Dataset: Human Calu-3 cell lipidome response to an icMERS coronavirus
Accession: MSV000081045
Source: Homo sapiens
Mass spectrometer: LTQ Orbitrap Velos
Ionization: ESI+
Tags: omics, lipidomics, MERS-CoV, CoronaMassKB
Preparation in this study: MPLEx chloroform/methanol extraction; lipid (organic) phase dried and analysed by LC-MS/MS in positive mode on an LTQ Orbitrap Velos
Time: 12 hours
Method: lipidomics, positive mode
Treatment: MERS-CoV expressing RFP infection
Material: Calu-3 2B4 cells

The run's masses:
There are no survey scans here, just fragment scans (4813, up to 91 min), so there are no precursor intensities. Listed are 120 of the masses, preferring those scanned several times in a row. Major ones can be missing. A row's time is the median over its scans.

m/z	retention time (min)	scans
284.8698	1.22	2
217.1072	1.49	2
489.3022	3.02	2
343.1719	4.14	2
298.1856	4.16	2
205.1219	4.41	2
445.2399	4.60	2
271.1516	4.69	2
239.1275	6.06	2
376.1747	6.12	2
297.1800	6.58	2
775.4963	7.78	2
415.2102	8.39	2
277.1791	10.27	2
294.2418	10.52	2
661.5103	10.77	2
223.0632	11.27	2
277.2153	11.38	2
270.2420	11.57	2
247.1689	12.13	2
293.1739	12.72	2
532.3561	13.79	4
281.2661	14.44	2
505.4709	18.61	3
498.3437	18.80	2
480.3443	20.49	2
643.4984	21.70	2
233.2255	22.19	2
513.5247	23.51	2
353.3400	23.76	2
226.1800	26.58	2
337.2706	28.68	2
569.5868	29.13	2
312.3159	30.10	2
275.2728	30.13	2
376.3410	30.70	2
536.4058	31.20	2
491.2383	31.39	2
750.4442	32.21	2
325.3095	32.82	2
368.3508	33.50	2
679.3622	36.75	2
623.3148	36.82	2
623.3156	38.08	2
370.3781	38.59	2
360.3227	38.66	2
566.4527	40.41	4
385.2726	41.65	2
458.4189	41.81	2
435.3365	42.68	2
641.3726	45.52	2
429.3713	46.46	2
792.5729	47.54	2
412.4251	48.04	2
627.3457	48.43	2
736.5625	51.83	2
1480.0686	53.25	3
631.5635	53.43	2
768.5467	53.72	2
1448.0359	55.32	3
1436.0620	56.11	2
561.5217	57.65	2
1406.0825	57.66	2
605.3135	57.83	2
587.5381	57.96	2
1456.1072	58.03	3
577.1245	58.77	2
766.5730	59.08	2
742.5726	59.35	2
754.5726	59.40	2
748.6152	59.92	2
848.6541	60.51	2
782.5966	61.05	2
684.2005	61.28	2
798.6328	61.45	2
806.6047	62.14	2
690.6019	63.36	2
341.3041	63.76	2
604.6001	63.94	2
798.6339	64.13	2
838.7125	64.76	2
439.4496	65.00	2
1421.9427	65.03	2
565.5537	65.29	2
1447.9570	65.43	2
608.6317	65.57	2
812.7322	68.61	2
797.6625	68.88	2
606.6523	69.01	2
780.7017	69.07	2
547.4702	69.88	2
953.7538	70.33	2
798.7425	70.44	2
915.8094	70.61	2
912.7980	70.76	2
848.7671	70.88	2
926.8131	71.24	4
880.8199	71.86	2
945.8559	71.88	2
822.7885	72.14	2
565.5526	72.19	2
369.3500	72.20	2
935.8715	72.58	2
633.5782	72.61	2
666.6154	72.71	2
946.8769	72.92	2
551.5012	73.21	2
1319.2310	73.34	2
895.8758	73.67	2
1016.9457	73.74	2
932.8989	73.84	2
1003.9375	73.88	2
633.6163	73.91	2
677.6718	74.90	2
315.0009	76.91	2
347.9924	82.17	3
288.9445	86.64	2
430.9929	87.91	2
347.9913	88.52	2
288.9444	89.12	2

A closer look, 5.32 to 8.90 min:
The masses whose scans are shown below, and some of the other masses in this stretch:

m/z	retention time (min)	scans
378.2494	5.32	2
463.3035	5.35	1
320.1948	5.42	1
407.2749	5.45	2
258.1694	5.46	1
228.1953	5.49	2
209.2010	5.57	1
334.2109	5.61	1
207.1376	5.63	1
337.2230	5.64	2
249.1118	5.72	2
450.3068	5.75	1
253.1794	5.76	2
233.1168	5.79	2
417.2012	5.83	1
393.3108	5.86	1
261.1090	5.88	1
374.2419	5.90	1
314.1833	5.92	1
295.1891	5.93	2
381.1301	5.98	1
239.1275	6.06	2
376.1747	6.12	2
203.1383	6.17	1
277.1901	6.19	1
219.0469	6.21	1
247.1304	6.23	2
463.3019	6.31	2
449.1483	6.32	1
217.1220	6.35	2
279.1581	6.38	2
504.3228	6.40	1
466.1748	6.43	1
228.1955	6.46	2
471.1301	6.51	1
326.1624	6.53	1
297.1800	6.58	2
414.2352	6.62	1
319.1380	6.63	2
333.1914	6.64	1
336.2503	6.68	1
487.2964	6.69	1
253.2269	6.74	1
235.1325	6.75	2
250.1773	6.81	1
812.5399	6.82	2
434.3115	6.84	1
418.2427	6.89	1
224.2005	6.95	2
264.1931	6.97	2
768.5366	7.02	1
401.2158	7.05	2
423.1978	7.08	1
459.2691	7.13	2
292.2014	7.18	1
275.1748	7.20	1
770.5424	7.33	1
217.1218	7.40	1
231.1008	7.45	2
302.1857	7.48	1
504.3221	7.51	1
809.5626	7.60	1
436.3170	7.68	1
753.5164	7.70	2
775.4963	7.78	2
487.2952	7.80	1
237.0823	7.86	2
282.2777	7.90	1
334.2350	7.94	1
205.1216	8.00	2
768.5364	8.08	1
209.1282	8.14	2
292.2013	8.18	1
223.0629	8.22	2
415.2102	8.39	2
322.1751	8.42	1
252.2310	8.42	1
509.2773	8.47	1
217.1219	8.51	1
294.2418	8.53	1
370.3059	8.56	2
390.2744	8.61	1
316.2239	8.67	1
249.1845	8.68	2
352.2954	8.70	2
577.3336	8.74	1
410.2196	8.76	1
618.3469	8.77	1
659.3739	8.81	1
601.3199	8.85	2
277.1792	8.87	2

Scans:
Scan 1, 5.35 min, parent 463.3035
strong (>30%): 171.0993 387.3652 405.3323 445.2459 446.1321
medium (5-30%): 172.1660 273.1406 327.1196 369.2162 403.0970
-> Best ion formula, uncertain: C27H43O6+. Some main peaks are unassigned, so the spectrum may be mixed.

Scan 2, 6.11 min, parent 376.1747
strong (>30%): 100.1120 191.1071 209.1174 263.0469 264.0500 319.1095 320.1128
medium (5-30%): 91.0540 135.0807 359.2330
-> Best ion formula, uncertain: C20H26NO6+. A better scan would help confirm this.
Peaks: m/z 91.0540 C7H7+; m/z 135.0807 C9H11O+; m/z 191.1071 C12H15O2+; m/z 209.1174 C12H17O3+; m/z 264.0500 C12H10NO6+; m/z 320.1128 C16H18NO6+

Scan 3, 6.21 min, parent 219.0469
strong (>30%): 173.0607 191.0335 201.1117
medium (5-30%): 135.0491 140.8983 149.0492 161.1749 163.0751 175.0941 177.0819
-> Ion formula C12H11O2S+; adduct and structure open. A better scan would help confirm this. Some main peaks are unassigned, so the spectrum may be mixed.

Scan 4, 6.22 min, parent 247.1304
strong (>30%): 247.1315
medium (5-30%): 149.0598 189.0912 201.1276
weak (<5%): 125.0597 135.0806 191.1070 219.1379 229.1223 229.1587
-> Small ions: 135.0806 C9H11O+. No formula scored well. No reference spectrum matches.

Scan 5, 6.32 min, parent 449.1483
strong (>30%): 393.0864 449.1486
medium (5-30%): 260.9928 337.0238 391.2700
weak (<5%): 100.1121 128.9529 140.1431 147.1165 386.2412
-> Best ion formula, uncertain: C19H31O8P2+. A better scan would help confirm this.
Peaks: m/z 260.9928 C5H11O8P2+; m/z 337.0238 C11H15O8P2+; m/z 393.0864 C15H23O8P2+; m/z 449.1486 precursor
Candidates for C19H30O8P2 [M+H]+, with the chance of each: CC(C)(C)c1ccc(OP2(=O)OCC3(COP(=O)(O)OC3)CO2)c(C(C)(C)C)c1, p=0.32; not listed, p=0.68

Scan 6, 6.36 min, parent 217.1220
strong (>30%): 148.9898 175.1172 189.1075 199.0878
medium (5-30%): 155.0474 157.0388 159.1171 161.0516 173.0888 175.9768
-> Ion formula C14H17O2+; adduct and structure open. A better scan would help confirm this. Some main peaks are unassigned, so the spectrum may be mixed.

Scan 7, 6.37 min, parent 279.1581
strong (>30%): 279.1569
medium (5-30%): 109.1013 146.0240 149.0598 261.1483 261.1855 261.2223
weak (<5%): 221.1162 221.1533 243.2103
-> Ion formula C16H23O4+; adduct and structure open.
Peaks: m/z 109.1013 C8H13+; m/z 149.0598 C9H9O2+; m/z 221.1162 C13H17O3+; m/z 221.1533 C14H21O2+; m/z 261.1483 C16H21O3+; m/z 279.1569 precursor
Candidates for C16H22O4 [M+H]+, with the chance of each: 1-Heptyl-6,8-dihydroxyisochroman-3-one, CCCCCCCC1OC(=O)Cc2cc(O)cc(O)c21, p=0.10; not listed, p=0.90

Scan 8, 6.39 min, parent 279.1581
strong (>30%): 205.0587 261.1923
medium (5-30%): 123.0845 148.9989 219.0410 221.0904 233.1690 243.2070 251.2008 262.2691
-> Ion formula C16H23O4+; adduct and structure open. A better scan would help confirm this. Some main peaks are unassigned, so the spectrum may be mixed.

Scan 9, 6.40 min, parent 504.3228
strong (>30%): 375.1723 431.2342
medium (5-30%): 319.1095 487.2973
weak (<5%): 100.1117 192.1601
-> Best ion formula, uncertain: C29H47NO4P+.
Peaks: m/z 319.1095 C17H20O4P+; m/z 375.1723 C21H28O4P+; m/z 431.2342 C25H36O4P+; m/z 487.2973 C29H44O4P+
Candidates for C29H43O4P [M+NH4]+, with the chance of each: CC(C)(C)c1cc2c(c(C(C)(C)C)c1)OP(=O)(O)Oc1c(cc(C(C)(C)C)cc1C(C)(C)C)C2, p=0.47; not listed, p=0.53

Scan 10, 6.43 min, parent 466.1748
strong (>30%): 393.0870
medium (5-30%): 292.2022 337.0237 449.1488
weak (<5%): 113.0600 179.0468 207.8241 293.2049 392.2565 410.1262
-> No formula scored well. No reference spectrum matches.

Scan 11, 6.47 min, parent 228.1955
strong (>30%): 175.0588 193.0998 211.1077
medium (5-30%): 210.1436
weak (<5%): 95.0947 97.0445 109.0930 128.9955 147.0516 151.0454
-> Best ion formula, uncertain: C13H26NO2+. Some main peaks are unassigned, so the spectrum may be mixed.

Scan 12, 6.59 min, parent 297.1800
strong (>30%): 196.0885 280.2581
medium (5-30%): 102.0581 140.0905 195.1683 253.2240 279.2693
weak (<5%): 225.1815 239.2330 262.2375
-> Best ion formula, uncertain: C15H25N2O4+. A better scan would help confirm this.
Peaks: m/z 196.0885 C14H12O+•

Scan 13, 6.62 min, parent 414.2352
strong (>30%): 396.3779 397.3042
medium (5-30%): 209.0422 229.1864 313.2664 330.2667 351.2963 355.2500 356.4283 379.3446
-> Ion formula C21H33N3NaO4+; adduct and structure open. Another ion of the same compound would help confirm this.

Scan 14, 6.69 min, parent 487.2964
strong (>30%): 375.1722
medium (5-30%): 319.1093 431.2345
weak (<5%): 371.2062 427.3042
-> Tentatively CC(C)(C)c1cc2c(c(C(C)(C)C)c1)OP(=O)(O)Oc1c(cc(C(C)(C)C)cc1C(C)(C)C)C2 (C29H43O4P, [M+H]+). Likely class: Organic phosphoric acids and derivatives.
Peaks: m/z 319.1093 C17H20O4P+; m/z 375.1722 C21H28O4P+; m/z 431.2345 C25H36O4P+
Candidates for C29H43O4P [M+H]+, with the chance of each: CC(C)(C)c1cc2c(c(C(C)(C)C)c1)OP(=O)(O)Oc1c(cc(C(C)(C)C)cc1C(C)(C)C)C2, p=0.52; CC(C)(C)c1ccc2c(C(C)(C)C)c1Cc1c(C(C)(C)C)ccc(c1C(C)(C)C)OP(=O)(O)O2, p=0.04; COP1(=O)Oc2c(cc(C(C)(C)C)cc2C(C)(C)C)-c2cc(C(C)(C)C)cc(C(C)(C)C)c2O1, p=0.04; CC(C)(C)c1cc2c(c(C(C)(C)C)c1)Cc1c(cc(C(C)(C)C)cc1C(C)(C)C)OP(=O)(O)O2, p=0.04; not listed, p=0.36

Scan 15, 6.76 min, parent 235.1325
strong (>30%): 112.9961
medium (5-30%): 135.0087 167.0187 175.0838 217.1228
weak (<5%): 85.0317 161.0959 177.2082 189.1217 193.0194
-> Best ion formula, uncertain: C14H19O3+. Some main peaks are unassigned, so the spectrum may be mixed.

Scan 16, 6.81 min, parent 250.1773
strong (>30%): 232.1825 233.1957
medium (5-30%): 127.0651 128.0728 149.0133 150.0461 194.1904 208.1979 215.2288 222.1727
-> Best ion formula, uncertain: C13H25NNaO2+. Another ion of the same compound would help confirm this. Some main peaks are unassigned, so the spectrum may be mixed.

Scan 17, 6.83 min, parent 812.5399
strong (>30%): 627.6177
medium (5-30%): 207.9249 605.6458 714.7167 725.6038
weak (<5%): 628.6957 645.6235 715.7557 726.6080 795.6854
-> Best ion formula, uncertain: C44H79NO10P+. A better scan would help confirm this. Some main peaks are unassigned, so the spectrum may be mixed.

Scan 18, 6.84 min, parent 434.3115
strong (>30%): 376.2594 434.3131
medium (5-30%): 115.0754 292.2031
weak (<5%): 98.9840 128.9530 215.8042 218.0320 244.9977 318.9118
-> Best ion formula, uncertain: C23H40N5O3+. A better scan would help confirm this.
Peaks: m/z 115.0754 C6H11O2+; m/z 292.2031 C16H26N3O2+; m/z 376.2594 C21H34N3O3+; m/z 434.3131 precursor

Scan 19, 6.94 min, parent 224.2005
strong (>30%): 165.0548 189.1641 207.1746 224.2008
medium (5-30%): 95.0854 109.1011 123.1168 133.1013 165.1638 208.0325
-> A weak lead: FA 14:2 amide, C14H25NO, [M+H]+.
Peaks: m/z 95.0854 C7H11+; m/z 109.1011 C8H13+; m/z 123.1168 C9H15+; m/z 165.1638 C12H21+; m/z 189.1641 C14H21+; m/z 207.1746 C14H23O+; m/z 224.2008 precursor

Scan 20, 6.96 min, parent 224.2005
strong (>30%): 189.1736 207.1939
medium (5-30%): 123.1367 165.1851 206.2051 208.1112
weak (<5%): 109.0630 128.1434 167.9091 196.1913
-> Ion formula C14H26NO+; adduct and structure open. A better scan would help confirm this. Some main peaks are unassigned, so the spectrum may be mixed.

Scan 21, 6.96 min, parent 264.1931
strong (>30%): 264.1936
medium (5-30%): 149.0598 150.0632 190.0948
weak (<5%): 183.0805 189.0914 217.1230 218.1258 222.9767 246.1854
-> No formula scored well. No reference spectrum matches.

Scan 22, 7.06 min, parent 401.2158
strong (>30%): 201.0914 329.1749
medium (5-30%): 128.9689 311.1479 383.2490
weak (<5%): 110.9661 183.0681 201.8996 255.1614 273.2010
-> Best ion formula, uncertain: C20H33O8+.
Peaks: m/z 201.0914 C13H13O2+; m/z 311.1479 C16H23O6+; m/z 329.1749 C20H25O4+

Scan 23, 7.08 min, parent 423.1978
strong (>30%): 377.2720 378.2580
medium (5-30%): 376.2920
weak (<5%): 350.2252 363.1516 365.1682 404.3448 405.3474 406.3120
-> Ion formula C20H32NaO8+; adduct and structure open. Another ion of the same compound would help confirm this. Some main peaks are unassigned, so the spectrum may be mixed.

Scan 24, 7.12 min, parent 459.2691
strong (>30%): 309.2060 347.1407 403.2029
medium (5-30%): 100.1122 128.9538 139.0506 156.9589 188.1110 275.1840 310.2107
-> Small ions: 139.0506 C6H7N2O2+, 100.1122 C6H14N+. No formula scored well. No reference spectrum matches.

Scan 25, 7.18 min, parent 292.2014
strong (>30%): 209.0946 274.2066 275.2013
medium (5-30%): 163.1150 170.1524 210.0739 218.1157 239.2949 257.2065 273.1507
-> Best ion formula, uncertain: C16H26N3O2+. A better scan would help confirm this. Some main peaks are unassigned, so the spectrum may be mixed.

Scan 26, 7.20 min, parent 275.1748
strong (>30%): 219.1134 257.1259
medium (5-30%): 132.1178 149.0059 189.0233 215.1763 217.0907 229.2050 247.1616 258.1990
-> C16H23N2O2+; most likely C16H22N2O2 as [M+H]+. No structure assigned.
Peaks: m/z 219.1134 C12H15N2O2+

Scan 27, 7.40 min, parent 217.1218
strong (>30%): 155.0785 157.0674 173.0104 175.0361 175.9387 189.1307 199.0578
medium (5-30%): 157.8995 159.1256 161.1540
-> Best ion formula, uncertain: C14H17O2+. A better scan would help confirm this. Some main peaks are unassigned, so the spectrum may be mixed.

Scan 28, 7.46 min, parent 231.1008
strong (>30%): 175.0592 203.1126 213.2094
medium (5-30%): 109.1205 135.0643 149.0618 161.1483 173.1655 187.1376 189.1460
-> Ion formula C14H15O3+; adduct and structure open. A better scan would help confirm this. Some main peaks are unassigned, so the spectrum may be mixed.

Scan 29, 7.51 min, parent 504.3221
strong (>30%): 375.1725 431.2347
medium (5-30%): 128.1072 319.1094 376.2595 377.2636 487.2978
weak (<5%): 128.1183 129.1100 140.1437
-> Best ion formula, uncertain: C29H47NO4P+.
Peaks: m/z 319.1094 C17H20O4P+; m/z 375.1725 C21H28O4P+; m/z 376.2595 C19H39NO4P+; m/z 431.2347 C25H36O4P+; m/z 487.2978 C29H44O4P+
Candidates for C29H43O4P [M+NH4]+, with the chance of each: CC(C)(C)c1cc2c(c(C(C)(C)C)c1)OP(=O)(O)Oc1c(cc(C(C)(C)C)cc1C(C)(C)C)C2, p=0.47; not listed, p=0.53

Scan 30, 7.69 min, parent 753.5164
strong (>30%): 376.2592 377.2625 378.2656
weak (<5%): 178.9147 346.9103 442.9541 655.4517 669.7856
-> Possibly a dimer of the ion at 377.2625. Tentative formulas, best first: C41H74N2O8P+, score 0.10. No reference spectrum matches.

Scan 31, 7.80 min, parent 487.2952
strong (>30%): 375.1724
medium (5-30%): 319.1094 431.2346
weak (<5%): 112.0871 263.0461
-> Tentatively CC(C)(C)c1cc2c(c(C(C)(C)C)c1)OP(=O)(O)Oc1c(cc(C(C)(C)C)cc1C(C)(C)C)C2 (C29H43O4P, [M+H]+). Likely class: Organic phosphoric acids and derivatives.
Peaks: m/z 319.1094 C17H20O4P+; m/z 375.1724 C21H28O4P+; m/z 431.2346 C25H36O4P+
Candidates for C29H43O4P [M+H]+, with the chance of each: CC(C)(C)c1cc2c(c(C(C)(C)C)c1)OP(=O)(O)Oc1c(cc(C(C)(C)C)cc1C(C)(C)C)C2, p=0.53; CC(C)(C)c1ccc2c(C(C)(C)C)c1Cc1c(C(C)(C)C)ccc(c1C(C)(C)C)OP(=O)(O)O2, p=0.04; COP1(=O)Oc2c(cc(C(C)(C)C)cc2C(C)(C)C)-c2cc(C(C)(C)C)cc(C(C)(C)C)c2O1, p=0.04; CC(C)(C)c1cc2c(c(C(C)(C)C)c1)Cc1c(cc(C(C)(C)C)cc1C(C)(C)C)OP(=O)(O)O2, p=0.04; not listed, p=0.35

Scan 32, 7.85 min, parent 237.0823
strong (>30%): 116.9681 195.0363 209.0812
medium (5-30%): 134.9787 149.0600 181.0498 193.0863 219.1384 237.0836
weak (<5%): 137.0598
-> Reads as inorganic or metal-containing ion.

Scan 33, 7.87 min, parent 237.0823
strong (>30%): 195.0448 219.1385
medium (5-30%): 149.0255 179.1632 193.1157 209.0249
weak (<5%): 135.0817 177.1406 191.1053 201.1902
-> Reads as inorganic or metal-containing ion. A better scan would help confirm this.

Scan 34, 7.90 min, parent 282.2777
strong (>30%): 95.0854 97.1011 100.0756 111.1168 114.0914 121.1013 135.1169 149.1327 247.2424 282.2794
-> A weak lead: FA 18:1 amide, C18H35NO, [M+H]+.
Peaks: m/z 95.0854 C7H11+; m/z 97.1011 C7H13+; m/z 100.0756 C5H10NO+; m/z 111.1168 C8H15+; m/z 114.0914 C6H12NO+; m/z 121.1013 C9H13+; m/z 135.1169 C10H15+; m/z 149.1327 C11H17+; m/z 247.2424 C18H31+; m/z 282.2794 precursor

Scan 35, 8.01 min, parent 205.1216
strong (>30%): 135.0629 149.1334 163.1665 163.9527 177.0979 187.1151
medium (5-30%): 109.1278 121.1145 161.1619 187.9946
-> C13H17O2+; most likely C13H16O2 as [M+H]+. No structure assigned. Some main peaks are unassigned, so the spectrum may be mixed.

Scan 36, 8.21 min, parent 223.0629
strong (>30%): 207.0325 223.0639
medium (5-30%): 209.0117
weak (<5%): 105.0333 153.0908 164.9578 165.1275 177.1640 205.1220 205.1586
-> Reads as siloxane background ion.

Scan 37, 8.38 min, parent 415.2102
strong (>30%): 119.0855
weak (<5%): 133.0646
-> Best ion formula, uncertain: C24H31O6+.
Peaks: m/z 119.0855 C9H11+

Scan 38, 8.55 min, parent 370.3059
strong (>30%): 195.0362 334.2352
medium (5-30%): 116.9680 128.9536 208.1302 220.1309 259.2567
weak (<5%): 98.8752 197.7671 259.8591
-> Best ion formula, uncertain: C20H40N3O3+. A better scan would help confirm this. Some main peaks are unassigned, so the spectrum may be mixed.

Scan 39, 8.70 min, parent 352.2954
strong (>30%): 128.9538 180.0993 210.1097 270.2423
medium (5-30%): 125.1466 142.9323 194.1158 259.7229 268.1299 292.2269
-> Best ion formula, uncertain: C20H38N3O2+. A better scan would help confirm this.

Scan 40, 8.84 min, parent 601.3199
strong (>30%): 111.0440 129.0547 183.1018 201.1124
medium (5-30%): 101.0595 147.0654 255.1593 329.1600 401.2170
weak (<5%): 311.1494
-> Likely (AA-BD)3 cyclic, O=C1CCCCC(=O)OCCCCOC(=O)CCCCC(=O)OCCCCOC(=O)CCCCC(=O)OCCCCO1 (C30H48O12, [M+H]+). Likely class: Carboxylic acids and derivatives.
Peaks: m/z 101.0595 C5H9O2+; m/z 111.0440 C6H7O2+; m/z 129.0547 C6H9O3+; m/z 147.0654 C6H11O4+; m/z 183.1018 C10H15O3+; m/z 201.1124 C10H17O4+; m/z 255.1593 C14H23O4+; m/z 311.1494 C16H23O6+; m/z 329.1600 C16H25O7+; m/z 401.2170 C20H33O8+
Candidates for C30H48O12 [M+H]+, with the chance of each: (AA-BD)3 cyclic, O=C1CCCCC(=O)OCCCCOC(=O)CCCCC(=O)OCCCCOC(=O)CCCCC(=O)OCCCCO1, p=0.81; not listed, p=0.19

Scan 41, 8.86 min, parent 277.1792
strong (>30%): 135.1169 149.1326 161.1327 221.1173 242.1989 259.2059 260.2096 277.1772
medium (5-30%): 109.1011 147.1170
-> C17H25O3+; most likely C17H24O3 as [M+H]+. No structure assigned.
Peaks: m/z 109.1011 C8H13+; m/z 135.1169 C10H15+; m/z 147.1170 C11H15+; m/z 149.1326 C11H17+; m/z 161.1327 C12H17+; m/z 221.1173 C13H17O3+; m/z 277.1772 precursor

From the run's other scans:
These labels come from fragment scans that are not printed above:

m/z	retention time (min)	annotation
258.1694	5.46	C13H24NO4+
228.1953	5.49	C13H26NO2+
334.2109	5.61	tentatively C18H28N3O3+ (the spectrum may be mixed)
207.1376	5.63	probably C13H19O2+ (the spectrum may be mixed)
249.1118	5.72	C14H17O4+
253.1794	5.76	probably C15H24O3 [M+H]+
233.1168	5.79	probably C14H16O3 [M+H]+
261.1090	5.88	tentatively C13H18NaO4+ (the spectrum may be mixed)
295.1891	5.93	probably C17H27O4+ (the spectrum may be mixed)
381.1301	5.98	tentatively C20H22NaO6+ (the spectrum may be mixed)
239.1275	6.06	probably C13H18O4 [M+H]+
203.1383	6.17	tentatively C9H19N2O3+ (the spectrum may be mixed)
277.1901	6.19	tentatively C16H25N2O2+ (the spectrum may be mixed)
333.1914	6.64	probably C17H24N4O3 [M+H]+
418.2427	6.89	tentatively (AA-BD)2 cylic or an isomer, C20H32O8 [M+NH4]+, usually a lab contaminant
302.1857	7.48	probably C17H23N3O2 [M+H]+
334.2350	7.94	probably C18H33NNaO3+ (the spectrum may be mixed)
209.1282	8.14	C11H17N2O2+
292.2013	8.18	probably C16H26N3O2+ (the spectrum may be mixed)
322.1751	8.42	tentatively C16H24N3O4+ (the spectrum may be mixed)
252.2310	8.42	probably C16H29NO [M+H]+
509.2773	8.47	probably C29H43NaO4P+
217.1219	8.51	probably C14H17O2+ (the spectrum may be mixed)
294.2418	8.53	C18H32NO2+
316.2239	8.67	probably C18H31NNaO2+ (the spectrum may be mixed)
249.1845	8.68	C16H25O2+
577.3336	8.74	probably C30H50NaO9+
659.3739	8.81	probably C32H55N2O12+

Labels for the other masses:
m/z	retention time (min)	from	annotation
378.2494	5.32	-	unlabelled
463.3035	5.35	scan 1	tentatively C27H43O6+ (the spectrum may be mixed)
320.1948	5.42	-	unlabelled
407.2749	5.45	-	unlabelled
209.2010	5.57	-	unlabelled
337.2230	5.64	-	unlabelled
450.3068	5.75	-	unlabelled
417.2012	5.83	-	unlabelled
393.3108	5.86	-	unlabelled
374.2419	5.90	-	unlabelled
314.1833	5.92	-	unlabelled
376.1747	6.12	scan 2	tentatively C20H26NO6+
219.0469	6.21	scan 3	probably C12H11O2S+ (the spectrum may be mixed)
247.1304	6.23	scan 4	unlabelled
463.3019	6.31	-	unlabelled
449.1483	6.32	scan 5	tentatively C19H31O8P2+
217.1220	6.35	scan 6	probably C14H17O2+ (the spectrum may be mixed)
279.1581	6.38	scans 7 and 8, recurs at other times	C16H23O4+ (perhaps background, or a peak's tail)
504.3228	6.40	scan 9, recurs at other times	tentatively C29H47NO4P+ (perhaps background, or a peak's tail)
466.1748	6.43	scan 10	unlabelled
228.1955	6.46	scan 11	tentatively C13H26NO2+ (the spectrum may be mixed)
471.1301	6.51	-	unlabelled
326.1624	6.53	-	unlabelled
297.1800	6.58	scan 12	tentatively C15H25N2O4+
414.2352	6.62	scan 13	probably C21H33N3NaO4+
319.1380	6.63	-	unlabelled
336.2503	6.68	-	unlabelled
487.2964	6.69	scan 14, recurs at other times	tentatively CC(C)(C)c1cc2c(c(C(C)(C)C)c1)OP(=O)(O)Oc1c(cc(C(C)(C)C)cc1C(C)(C)C)C2, C29H43O4P [M+H]+, usually a lab contaminant (perhaps background, or a peak's tail)
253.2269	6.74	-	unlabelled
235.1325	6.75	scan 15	tentatively C14H19O3+ (the spectrum may be mixed)
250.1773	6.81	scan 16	tentatively C13H25NNaO2+ (the spectrum may be mixed)
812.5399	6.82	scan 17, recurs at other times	tentatively C44H79NO10P+ (the spectrum may be mixed) (perhaps background, or a peak's tail)
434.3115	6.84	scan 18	tentatively C23H40N5O3+
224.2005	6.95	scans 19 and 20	tentatively FA 14:2 amide, C14H25NO [M+H]+
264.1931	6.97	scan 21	unlabelled
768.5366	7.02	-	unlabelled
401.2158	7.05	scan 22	tentatively C20H33O8+
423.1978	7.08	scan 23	probably C20H32NaO8+ (the spectrum may be mixed)
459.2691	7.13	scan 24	unlabelled
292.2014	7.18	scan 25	tentatively C16H26N3O2+ (the spectrum may be mixed)
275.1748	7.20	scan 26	probably C16H22N2O2 [M+H]+
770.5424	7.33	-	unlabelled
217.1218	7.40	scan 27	tentatively C14H17O2+ (the spectrum may be mixed)
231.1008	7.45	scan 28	probably C14H15O3+ (the spectrum may be mixed)
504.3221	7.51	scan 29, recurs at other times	tentatively C29H47NO4P+ (perhaps background, or a peak's tail)
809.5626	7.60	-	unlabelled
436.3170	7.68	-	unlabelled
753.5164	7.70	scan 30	unlabelled
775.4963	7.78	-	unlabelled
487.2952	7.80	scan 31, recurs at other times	tentatively CC(C)(C)c1cc2c(c(C(C)(C)C)c1)OP(=O)(O)Oc1c(cc(C(C)(C)C)cc1C(C)(C)C)C2, C29H43O4P [M+H]+, usually a lab contaminant (perhaps background, or a peak's tail)
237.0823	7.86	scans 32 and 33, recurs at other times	probably an inorganic or metal-containing ion (perhaps background, or a peak's tail)
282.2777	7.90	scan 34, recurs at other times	tentatively FA 18:1 amide, C18H35NO [M+H]+, usually a lab contaminant (perhaps background, or a peak's tail)
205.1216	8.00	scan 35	probably C13H16O2 [M+H]+ (the spectrum may be mixed)
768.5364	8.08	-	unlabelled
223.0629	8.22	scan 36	probably a siloxane background ion
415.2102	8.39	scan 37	tentatively C24H31O6+
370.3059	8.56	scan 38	tentatively C20H40N3O3+ (the spectrum may be mixed)
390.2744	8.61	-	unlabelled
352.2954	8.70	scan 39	tentatively C20H38N3O2+
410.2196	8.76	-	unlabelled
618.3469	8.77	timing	probably [M+NH4]+ of the molecule that gives 601.3199 (likely (AA-BD)3 cyclic), usually a lab contaminant
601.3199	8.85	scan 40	likely (AA-BD)3 cyclic, C30H48O12 [M+H]+, usually a lab contaminant
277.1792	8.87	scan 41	probably C17H24O3 [M+H]+

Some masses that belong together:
- At 8.85 min, 2 masses probably come from one molecule, likely (AA-BD)3 cyclic (C30H48O12), usually a lab contaminant: 601.3199 [M+H]+ and 618.3469 [M+NH4]+.